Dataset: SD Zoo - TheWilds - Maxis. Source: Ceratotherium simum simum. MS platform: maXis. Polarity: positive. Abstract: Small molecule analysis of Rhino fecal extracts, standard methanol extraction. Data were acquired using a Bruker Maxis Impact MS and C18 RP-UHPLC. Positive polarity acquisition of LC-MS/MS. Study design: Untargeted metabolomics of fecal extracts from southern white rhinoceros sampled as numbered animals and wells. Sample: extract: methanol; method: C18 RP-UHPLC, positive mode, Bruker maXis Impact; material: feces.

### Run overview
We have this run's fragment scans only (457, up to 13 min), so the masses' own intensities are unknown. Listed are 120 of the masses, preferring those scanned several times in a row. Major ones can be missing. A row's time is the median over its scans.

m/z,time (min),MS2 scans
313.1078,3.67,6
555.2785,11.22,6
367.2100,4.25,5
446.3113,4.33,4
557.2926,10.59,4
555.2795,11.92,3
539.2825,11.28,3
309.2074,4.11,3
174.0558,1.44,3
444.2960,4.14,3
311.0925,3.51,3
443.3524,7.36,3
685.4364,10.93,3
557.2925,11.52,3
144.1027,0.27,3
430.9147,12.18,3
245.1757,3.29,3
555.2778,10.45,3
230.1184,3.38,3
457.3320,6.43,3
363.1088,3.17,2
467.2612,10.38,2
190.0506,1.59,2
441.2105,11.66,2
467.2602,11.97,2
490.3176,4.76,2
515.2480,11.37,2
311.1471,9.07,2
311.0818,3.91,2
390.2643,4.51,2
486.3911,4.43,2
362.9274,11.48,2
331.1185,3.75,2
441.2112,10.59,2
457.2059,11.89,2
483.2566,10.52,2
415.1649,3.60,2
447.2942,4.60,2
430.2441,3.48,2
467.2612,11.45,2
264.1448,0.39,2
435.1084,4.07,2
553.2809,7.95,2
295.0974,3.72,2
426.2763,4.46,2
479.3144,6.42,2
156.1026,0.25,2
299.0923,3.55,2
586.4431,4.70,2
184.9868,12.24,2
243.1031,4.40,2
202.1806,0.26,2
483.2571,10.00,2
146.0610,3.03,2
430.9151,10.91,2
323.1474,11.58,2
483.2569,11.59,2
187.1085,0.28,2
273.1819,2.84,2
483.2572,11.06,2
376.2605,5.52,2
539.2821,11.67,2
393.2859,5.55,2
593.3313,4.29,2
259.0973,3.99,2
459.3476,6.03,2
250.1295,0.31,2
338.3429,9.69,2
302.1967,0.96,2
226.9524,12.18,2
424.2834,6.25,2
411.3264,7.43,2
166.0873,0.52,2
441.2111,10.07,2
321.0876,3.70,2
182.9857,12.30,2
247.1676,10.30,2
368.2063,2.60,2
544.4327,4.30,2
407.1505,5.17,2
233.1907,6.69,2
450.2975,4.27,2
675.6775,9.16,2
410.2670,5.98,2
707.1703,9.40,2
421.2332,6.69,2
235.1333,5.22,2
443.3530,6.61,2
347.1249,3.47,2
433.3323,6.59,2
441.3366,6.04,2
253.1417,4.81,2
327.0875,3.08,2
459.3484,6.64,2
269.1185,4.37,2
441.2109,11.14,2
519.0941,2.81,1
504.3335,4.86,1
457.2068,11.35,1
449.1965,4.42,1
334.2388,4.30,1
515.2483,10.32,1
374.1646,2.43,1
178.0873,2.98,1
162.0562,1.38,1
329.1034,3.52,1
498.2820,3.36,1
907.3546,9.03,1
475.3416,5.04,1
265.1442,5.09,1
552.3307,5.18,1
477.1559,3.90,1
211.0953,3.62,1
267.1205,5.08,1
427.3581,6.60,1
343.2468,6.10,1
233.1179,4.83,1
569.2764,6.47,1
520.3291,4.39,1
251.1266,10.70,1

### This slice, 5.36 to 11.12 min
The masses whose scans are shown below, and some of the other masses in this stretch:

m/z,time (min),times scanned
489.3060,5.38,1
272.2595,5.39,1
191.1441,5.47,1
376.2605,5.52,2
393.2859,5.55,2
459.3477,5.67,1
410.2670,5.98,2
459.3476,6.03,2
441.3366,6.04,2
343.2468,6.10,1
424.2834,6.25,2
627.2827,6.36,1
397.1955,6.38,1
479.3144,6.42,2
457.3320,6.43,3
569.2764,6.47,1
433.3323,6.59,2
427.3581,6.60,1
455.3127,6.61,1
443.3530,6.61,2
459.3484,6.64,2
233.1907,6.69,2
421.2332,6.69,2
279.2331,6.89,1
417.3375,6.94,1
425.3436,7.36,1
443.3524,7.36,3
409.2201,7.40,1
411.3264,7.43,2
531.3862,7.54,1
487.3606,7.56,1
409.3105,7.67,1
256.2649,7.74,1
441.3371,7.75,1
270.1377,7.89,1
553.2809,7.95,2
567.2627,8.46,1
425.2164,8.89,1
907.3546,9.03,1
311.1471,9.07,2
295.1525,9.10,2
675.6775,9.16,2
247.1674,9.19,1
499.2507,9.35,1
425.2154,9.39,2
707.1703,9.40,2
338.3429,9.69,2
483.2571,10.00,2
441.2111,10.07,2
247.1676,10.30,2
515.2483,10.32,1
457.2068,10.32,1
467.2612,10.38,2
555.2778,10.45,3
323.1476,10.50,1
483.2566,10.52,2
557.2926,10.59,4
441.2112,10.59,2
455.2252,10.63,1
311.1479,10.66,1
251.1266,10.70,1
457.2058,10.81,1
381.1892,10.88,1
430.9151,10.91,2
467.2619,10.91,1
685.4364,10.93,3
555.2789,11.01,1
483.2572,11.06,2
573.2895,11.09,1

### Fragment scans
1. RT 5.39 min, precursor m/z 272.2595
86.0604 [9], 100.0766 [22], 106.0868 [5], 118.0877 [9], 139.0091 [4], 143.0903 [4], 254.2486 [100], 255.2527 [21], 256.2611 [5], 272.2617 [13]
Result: C16H34NO2+; most likely C16H33NO2 as [M+H]+. No structure assigned.
Ranked candidates for C16H33NO2 [M+H]+: CCCCCCCCCCCCN1CCOC(O)C1 (in silico) (0.11) | none of these (0.89)
Annotated peaks: m/z 272.2617 C16H34NO2+ (precursor) | m/z 254.2486 C16H32NO+ | m/z 118.0877 C5H12NO2+ | m/z 106.0868 C4H12NO2+ | m/z 100.0766 C5H10NO+ | m/z 86.0604 C4H8NO+

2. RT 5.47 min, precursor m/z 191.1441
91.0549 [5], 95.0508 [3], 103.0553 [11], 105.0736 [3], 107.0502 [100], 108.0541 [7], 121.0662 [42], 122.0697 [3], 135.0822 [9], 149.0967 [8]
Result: Ion formula C13H19O+; adduct and structure open.
Annotated peaks: m/z 149.0967 C10H13O+ | m/z 135.0822 C9H11O+ | m/z 121.0662 C8H9O+ | m/z 107.0502 C7H7O+ | m/z 103.0553 C8H7+ | m/z 91.0549 C7H7+

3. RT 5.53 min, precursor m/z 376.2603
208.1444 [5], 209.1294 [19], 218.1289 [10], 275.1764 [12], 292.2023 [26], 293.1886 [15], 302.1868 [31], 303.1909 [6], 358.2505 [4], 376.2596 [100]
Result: Likely CC(C)(C)C(=O)Nc1cc(NC(=O)C(C)(C)C)cc(NC(=O)C(C)(C)C)c1 (C21H33N3O3, [M+H]+). Class: Benzene and substituted derivatives.
Ranked candidates for C21H33N3O3 [M+H]+: CC(C)(C)C(=O)Nc1cc(NC(=O)C(C)(C)C)cc(NC(=O)C(C)(C)C)c1 (0.71) | none of these (0.29)
Annotated peaks: m/z 376.2596 C21H34N3O3+ (precursor) | m/z 358.2505 C21H32N3O2+ | m/z 302.1868 C17H24N3O2+ | m/z 293.1886 C16H25N2O3+ | m/z 292.2023 C16H26N3O2+ (piece *Nc1cc(NC(=O)C(C)(C)C)cc(NC(=O)C(C)(C)C)c1) | m/z 275.1764 C16H23N2O2+ (piece *c1cc(NC(=O)C(C)(C)C)cc(NC(=O)C(C)(C)C)c1) | m/z 218.1289 C12H16N3O+ | m/z 209.1294 C11H17N2O2+ | m/z 208.1444 C11H18N3O+

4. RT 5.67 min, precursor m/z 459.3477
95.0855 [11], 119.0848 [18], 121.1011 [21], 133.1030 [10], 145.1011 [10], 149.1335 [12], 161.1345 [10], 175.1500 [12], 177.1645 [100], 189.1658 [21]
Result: C29H47O4+; most likely C29H46O4 as [M+H]+. No structure assigned. Class: Prenol lipids.
Annotated peaks: m/z 189.1658 C14H21+ | m/z 177.1645 C13H21+ | m/z 175.1500 C13H19+ | m/z 161.1345 C12H17+ | m/z 149.1335 C11H17+ | m/z 145.1011 C11H13+ | m/z 133.1030 C10H13+ | m/z 121.1011 C9H13+ | m/z 119.0848 C9H11+ | m/z 95.0855 C7H11+

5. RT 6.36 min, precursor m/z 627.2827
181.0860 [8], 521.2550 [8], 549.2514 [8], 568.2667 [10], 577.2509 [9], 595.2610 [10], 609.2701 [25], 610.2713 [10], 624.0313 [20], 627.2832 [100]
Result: Ion formula probably C35H39N4O7+. A better scan would help confirm this.
Ranked candidates for C35H38N4O7 [M+H]+: CCC1c2cc3[nH]c4c(c3C)C(=O)C(O)(C(=O)OC)c4c3nc(cc4[nH]c(cc(n2)C1C)c(C(C)=O)c4C)C(C)C3CCC(=O)O (0.10) | CCC1C2C=c3[nH]c4c(c3C)C(=O)C(O)(C(=O)OC)C=4C3=NC(=Cc4[nH]c(c(C(C)=O)c4C)C=C(N2)C1C)C(C)C3C=CC(=O)O (0.07) | none of these (0.83)
Annotated peaks: m/z 627.2832 C35H39N4O7+ (precursor) | m/z 609.2701 C35H37N4O6+ | m/z 595.2610 C34H35N4O6+ | m/z 577.2509 C34H33N4O5+ | m/z 549.2514 C33H33N4O4+

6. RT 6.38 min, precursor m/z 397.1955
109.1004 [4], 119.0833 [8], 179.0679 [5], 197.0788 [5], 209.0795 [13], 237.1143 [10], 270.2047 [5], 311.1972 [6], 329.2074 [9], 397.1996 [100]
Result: Ion formula probably C22H30NaO5+. A better scan would help confirm this.
Annotated peaks: m/z 397.1996 C22H30NaO5+ (precursor) | m/z 209.0795 C9H14NaO4+ | m/z 197.0788 C8H14NaO4+ | m/z 179.0679 C8H12NaO3+

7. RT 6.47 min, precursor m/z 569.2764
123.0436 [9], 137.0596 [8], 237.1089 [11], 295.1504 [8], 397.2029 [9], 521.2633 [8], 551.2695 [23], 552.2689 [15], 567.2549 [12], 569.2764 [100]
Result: C33H37N4O5+; most likely C33H36N4O5 as [M+H]+. No structure assigned. A better scan would help confirm this.
Ranked candidates for C33H36N4O5 [M+H]+: C=CC1C2=Cc3[nH]c(c(CCC(=O)O)c3C)C=c3[nH]c(c(C)c3CCC(=O)O)=Cc3[nH]c(c(=CO)c3C)=CC(=C1C)N2 (0.15) | C=Cc1c2[nH]c(c1C)C=C1NC(Cc3[nH]c(c(CCC(=O)O)c3C)C=c3[nH]c(c(C)c3CCC(=O)O)=C2)C(C)=C1C=O (0.12) | C=Cc1c2[nH]c(c1C)C=c1[nH]c(c(CCC(=O)O)c1C)=Cc1[nH]c(c(C)c1CCC(=O)O)C=c1[nH]c(c(C)c1CO)=C2 (0.03) | none of these (0.70)
Annotated peaks: m/z 569.2764 C33H37N4O5+ (precursor) | m/z 551.2695 C33H35N4O4+ | m/z 521.2633 C32H33N4O3+ | m/z 295.1504 C23H19+

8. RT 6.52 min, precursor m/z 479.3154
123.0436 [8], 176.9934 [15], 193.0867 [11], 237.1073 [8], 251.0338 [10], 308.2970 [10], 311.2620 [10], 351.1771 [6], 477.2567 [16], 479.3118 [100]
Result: Ion formula probably C29H44NaO4+. Another ion of the same compound would help confirm this.

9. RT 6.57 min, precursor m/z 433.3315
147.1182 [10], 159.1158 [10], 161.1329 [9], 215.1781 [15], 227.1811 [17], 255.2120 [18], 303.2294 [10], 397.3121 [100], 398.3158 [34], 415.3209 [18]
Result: [M+H-H2O]+ of C27H46O5; probably trihydroxycholestanoic acid, CC(CCCC(C)C1CCC2C3C(O)CC4CC(O)CCC4(C)C3CC(O)C12C)C(=O)O or a near isomer.
Ranked candidates: trihydroxycholestanoic acid, CC(CCCC(C)C1CCC2C3C(O)CC4CC(O)CCC4(C)C3CC(O)C12C)C(=O)O as [M+H-H2O]+ (0.13) | 3beta,7alpha-Dihydroxy-5-cholestenoate, CC(CCCC(C)C1CCC2C3C(O)C=C4CC(O)CCC4(C)C3CCC12C)C(=O)O as [M+H]+ (0.04) | 3beta,4beta-dihydroxycholest-5-en-26-oate, CC(CCCC(C)C1CCC2C3CC=C4C(O)C(O)CCC4(C)C3CCC12C)C(=O)O as [M+H]+ (0.04) | none of these (0.79)
Annotated peaks: m/z 415.3209 C27H43O3+ | m/z 397.3121 C27H41O2+ | m/z 255.2120 C19H27+ | m/z 227.1811 C17H23+ | m/z 161.1329 C12H17+ | m/z 147.1182 C11H15+

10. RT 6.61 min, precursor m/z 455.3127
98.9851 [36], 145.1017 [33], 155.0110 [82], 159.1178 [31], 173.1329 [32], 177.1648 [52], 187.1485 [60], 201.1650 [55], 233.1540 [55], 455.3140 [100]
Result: Ion formula probably C27H44NaO4+. A better scan would help confirm this.
Ranked candidates for C27H44O4 [M+Na]+: Calcitetrol, C=C1C(=CC=C2CCCC3(C)C2CCC3C(C)CCC(O)C(C)(C)O)CC(O)CC1O (0.14) | none of these (0.86)
Annotated peaks: m/z 455.3140 C27H44NaO4+ (precursor) | m/z 177.1648 C13H21+ | m/z 159.1178 C12H15+ | m/z 145.1017 C11H13+

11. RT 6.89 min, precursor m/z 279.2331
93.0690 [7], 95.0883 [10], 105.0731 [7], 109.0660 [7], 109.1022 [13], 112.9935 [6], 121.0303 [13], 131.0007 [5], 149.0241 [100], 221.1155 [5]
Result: C18H31O2+; most likely C18H30O2 as [M+H]+. No structure assigned. Much of the strong signal is not assigned to this ion.

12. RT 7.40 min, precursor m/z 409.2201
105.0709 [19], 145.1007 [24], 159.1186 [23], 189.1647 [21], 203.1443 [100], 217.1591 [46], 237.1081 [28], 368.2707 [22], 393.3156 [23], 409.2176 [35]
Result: Fragments with one fitting formula: 159.1186 C12H15+, 105.0709 C8H9+.

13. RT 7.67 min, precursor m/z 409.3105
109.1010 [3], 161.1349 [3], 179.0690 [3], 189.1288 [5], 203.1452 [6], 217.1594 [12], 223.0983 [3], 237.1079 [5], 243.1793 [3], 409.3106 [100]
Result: Ion formula probably C28H41O2+. A better scan would help confirm this.

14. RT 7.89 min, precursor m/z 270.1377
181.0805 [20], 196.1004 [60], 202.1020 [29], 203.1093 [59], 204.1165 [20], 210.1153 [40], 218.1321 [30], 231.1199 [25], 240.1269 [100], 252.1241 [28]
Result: Neutral losses: CH2O to 240.1269, C2H4O2 to 210.1153.

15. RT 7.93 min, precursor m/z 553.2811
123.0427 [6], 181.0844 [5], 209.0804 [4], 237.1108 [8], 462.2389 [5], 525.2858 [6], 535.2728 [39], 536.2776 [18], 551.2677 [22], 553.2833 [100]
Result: Ion formula probably C30H42NaO8+. A better scan would help confirm this.
Annotated peaks: m/z 553.2833 C30H42NaO8+ (precursor) | m/z 535.2728 C30H40NaO7+ | m/z 525.2858 C29H42NaO7+ | m/z 181.0844 C8H14NaO3+

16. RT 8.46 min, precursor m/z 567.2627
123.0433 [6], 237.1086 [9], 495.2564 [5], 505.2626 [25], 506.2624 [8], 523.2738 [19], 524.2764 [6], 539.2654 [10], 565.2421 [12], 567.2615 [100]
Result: Neutral losses: CO2 to 523.2738.

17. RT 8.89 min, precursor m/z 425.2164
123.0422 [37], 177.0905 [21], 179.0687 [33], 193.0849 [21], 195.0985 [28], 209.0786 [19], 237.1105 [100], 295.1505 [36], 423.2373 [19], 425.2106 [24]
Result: C20H34NaO8+; most likely C20H34O8 as [M+Na]+. No structure assigned.
Annotated peaks: m/z 209.0786 C9H14NaO4+ | m/z 193.0849 C9H14NaO3+ | m/z 179.0687 C8H12NaO3+

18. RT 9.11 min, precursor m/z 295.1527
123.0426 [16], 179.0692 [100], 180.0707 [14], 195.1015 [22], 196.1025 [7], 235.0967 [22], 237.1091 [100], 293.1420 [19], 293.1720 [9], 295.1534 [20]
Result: Ion formula probably C14H24NaO5+.
Ranked candidates for C14H24O5 [M+Na]+: 1,2-bis[(4S)-2,2-dimethyl-1,3-dioxolan-4-yl]but-3-en-2-ol, C=CC(O)(CC1COC(C)(C)O1)C1COC(C)(C)O1 (0.16) | none of these (0.84)
Annotated peaks: m/z 295.1534 C14H24NaO5+ (precursor) | m/z 235.0967 C11H16NaO4+ | m/z 179.0692 C8H12NaO3+

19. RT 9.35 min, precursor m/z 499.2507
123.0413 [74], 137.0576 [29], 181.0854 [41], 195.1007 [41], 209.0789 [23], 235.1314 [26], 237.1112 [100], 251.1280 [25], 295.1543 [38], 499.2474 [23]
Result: Candidate ion formulas, none certain: C23H40NaO10+ 0.08.

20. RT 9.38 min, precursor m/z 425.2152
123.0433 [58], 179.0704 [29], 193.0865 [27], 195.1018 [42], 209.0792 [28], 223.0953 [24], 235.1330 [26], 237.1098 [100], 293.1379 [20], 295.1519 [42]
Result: C20H34NaO8+; most likely C20H34O8 as [M+Na]+. No structure assigned.
Annotated peaks: m/z 295.1519 C14H24NaO5+ | m/z 293.1379 C14H22NaO5+ | m/z 223.0953 C10H16NaO4+ | m/z 209.0792 C9H14NaO4+

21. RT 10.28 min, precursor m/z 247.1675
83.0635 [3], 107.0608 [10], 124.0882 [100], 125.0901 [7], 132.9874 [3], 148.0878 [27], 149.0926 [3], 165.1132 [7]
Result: Ion formula probably C12H19N6+.
Annotated peaks: m/z 165.1132 C8H13N4+ | m/z 148.0878 C8H10N3+ | m/z 124.0882 C6H10N3+ | m/z 107.0608 C6H7N2+

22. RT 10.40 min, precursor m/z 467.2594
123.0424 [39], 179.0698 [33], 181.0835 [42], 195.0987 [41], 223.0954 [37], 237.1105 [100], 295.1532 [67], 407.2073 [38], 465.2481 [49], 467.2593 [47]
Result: Not annotated.

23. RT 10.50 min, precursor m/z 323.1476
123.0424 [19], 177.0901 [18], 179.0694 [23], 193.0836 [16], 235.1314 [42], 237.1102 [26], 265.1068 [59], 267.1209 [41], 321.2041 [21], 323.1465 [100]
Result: C15H24NaO6+; most likely C15H24O6 as [M+Na]+. No structure assigned. A better scan would help confirm this.
Annotated peaks: m/z 323.1465 C15H24NaO6+ (precursor) | m/z 267.1209 C12H20NaO5+ | m/z 235.1314 C12H20NaO3+ | m/z 193.0836 C9H14NaO3+ | m/z 179.0694 C8H12NaO3+ | m/z 177.0901 C9H14NaO2+

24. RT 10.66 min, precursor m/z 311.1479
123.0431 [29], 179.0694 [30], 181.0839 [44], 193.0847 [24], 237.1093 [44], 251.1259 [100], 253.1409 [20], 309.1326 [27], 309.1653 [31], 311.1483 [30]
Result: Ion formula probably C14H24NaO6+. This spectrum alone may not be enough to confirm it.
Annotated peaks: m/z 311.1483 C14H24NaO6+ (precursor) | m/z 253.1409 C12H22NaO4+ | m/z 251.1259 C12H20NaO4+ | m/z 193.0847 C9H14NaO3+ | m/z 181.0839 C8H14NaO3+ | m/z 179.0694 C8H12NaO3+

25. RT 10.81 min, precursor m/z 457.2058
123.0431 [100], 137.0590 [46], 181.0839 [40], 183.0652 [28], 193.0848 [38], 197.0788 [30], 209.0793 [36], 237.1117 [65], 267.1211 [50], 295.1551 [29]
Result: C20H34NaO10+; most likely C20H34O10 as [M+Na]+. No structure assigned.
Annotated peaks: m/z 267.1211 C12H20NaO5+ | m/z 209.0793 C9H14NaO4+ | m/z 197.0788 C8H14NaO4+ | m/z 193.0848 C9H14NaO3+ | m/z 181.0839 C8H14NaO3+ | m/z 137.0590 C6H10NaO2+

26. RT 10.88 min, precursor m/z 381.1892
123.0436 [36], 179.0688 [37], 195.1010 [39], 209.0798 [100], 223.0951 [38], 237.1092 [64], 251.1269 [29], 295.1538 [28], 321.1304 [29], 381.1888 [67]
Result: C18H30NaO7+; most likely C18H30O7 as [M+Na]+. No structure assigned. A better scan would help confirm this.
Annotated peaks: m/z 381.1888 C18H30NaO7+ (precursor) | m/z 321.1304 C15H22NaO6+ | m/z 251.1269 C12H20NaO4+ | m/z 223.0951 C10H16NaO4+ | m/z 209.0798 C9H14NaO4+ | m/z 195.1010 C9H16NaO3+ | m/z 179.0688 C8H12NaO3+

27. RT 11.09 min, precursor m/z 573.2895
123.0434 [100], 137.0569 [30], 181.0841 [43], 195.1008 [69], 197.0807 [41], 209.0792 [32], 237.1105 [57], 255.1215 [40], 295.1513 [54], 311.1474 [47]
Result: Candidate ion formulas, none certain: C26H46NaO12+ 0.08.

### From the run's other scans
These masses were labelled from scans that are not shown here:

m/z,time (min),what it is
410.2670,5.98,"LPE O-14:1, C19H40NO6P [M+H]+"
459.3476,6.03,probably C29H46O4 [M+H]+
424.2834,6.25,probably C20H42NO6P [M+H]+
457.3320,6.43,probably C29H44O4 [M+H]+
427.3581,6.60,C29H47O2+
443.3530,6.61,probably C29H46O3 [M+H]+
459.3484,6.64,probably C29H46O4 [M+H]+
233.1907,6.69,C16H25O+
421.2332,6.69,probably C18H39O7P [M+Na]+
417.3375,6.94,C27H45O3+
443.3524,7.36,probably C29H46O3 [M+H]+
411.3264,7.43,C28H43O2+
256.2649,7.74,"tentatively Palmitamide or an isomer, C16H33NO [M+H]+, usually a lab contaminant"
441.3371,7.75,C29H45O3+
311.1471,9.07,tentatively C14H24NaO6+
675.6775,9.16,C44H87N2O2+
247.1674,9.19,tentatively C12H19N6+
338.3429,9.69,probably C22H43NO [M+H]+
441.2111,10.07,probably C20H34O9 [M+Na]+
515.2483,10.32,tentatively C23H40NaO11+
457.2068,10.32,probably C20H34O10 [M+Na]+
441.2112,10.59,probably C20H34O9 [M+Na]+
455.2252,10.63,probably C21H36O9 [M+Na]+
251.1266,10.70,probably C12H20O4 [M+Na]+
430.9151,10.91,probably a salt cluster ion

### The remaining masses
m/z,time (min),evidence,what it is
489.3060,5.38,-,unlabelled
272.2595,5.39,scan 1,probably C16H33NO2 [M+H]+
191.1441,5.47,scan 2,C13H19O+
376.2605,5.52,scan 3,"likely CC(C)(C)C(=O)Nc1cc(NC(=O)C(C)(C)C)cc(NC(=O)C(C)(C)C)c1, C21H33N3O3 [M+H]+, usually a lab contaminant"
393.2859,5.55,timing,"probably [M+NH4]+ of the molecule that gives 376.2605 (C21H33N3O3), usually a lab contaminant"
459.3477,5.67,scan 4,probably C29H46O4 [M+H]+
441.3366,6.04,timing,probably [M+H-H2O]+ of the molecule that gives 459.3476 (C29H46O4)
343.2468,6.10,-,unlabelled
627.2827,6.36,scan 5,tentatively C35H39N4O7+
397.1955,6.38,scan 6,tentatively C22H30NaO5+
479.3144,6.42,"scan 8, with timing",probably [M+Na]+ of the molecule that gives 457.3320 (C29H44O4)
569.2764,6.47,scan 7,probably C33H36N4O5 [M+H]+
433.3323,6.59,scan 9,"likely trihydroxycholestanoic acid or an isomer, C27H46O5 [M+H-H2O]+"
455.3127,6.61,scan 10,tentatively C27H44NaO4+
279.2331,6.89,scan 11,probably C18H30O2 [M+H]+ (the spectrum may be mixed)
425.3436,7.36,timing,probably [M+H-H2O]+ of the molecule that gives 443.3524 (C29H46O3)
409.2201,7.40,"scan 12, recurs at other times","unlabelled (perhaps background, or a peak's tail)"
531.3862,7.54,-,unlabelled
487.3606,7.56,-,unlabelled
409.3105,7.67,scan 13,tentatively C28H41O2+
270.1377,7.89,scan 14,unlabelled
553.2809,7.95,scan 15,tentatively C30H42NaO8+
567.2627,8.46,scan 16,unlabelled
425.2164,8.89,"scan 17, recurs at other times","probably C20H34O8 [M+Na]+ (perhaps background, or a peak's tail)"
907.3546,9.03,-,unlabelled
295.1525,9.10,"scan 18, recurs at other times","tentatively C14H24NaO5+ (perhaps background, or a peak's tail)"
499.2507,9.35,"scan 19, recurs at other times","unlabelled (perhaps background, or a peak's tail)"
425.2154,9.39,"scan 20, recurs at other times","probably C20H34O8 [M+Na]+ (perhaps background, or a peak's tail)"
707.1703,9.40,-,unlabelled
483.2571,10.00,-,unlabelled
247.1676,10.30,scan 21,tentatively C12H19N6+
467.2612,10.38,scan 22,unlabelled
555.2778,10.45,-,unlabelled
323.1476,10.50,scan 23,probably C15H24O6 [M+Na]+
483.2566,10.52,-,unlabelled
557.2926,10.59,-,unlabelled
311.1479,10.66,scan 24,tentatively C14H24NaO6+
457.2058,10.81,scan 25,probably C20H34O10 [M+Na]+
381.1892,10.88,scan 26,probably C18H30O7 [M+Na]+
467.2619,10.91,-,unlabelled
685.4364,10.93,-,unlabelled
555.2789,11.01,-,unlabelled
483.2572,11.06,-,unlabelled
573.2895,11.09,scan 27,unlabelled

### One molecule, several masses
- At 5.52 min, 2 masses probably come from one molecule, likely CC(C)(C)C(=O)Nc1cc(NC(=O)C(C)(C)C)cc(NC(=O)C(C)(C)C)c1 (C21H33N3O3), usually a lab contaminant: 376.2605 [M+H]+ and 393.2859 [M+NH4]+.
- At 6.03 min, 2 masses probably come from one molecule, C29H46O4: 459.3476 [M+H]+ and 441.3366 [M+H-H2O]+.
- At 6.43 min, 2 masses probably come from one molecule, C29H44O4: 457.3320 [M+H]+ and 479.3144 [M+Na]+.
- At 7.36 min, 2 masses probably come from one molecule, C29H46O3: 443.3524 [M+H]+ and 425.3436 [M+H-H2O]+.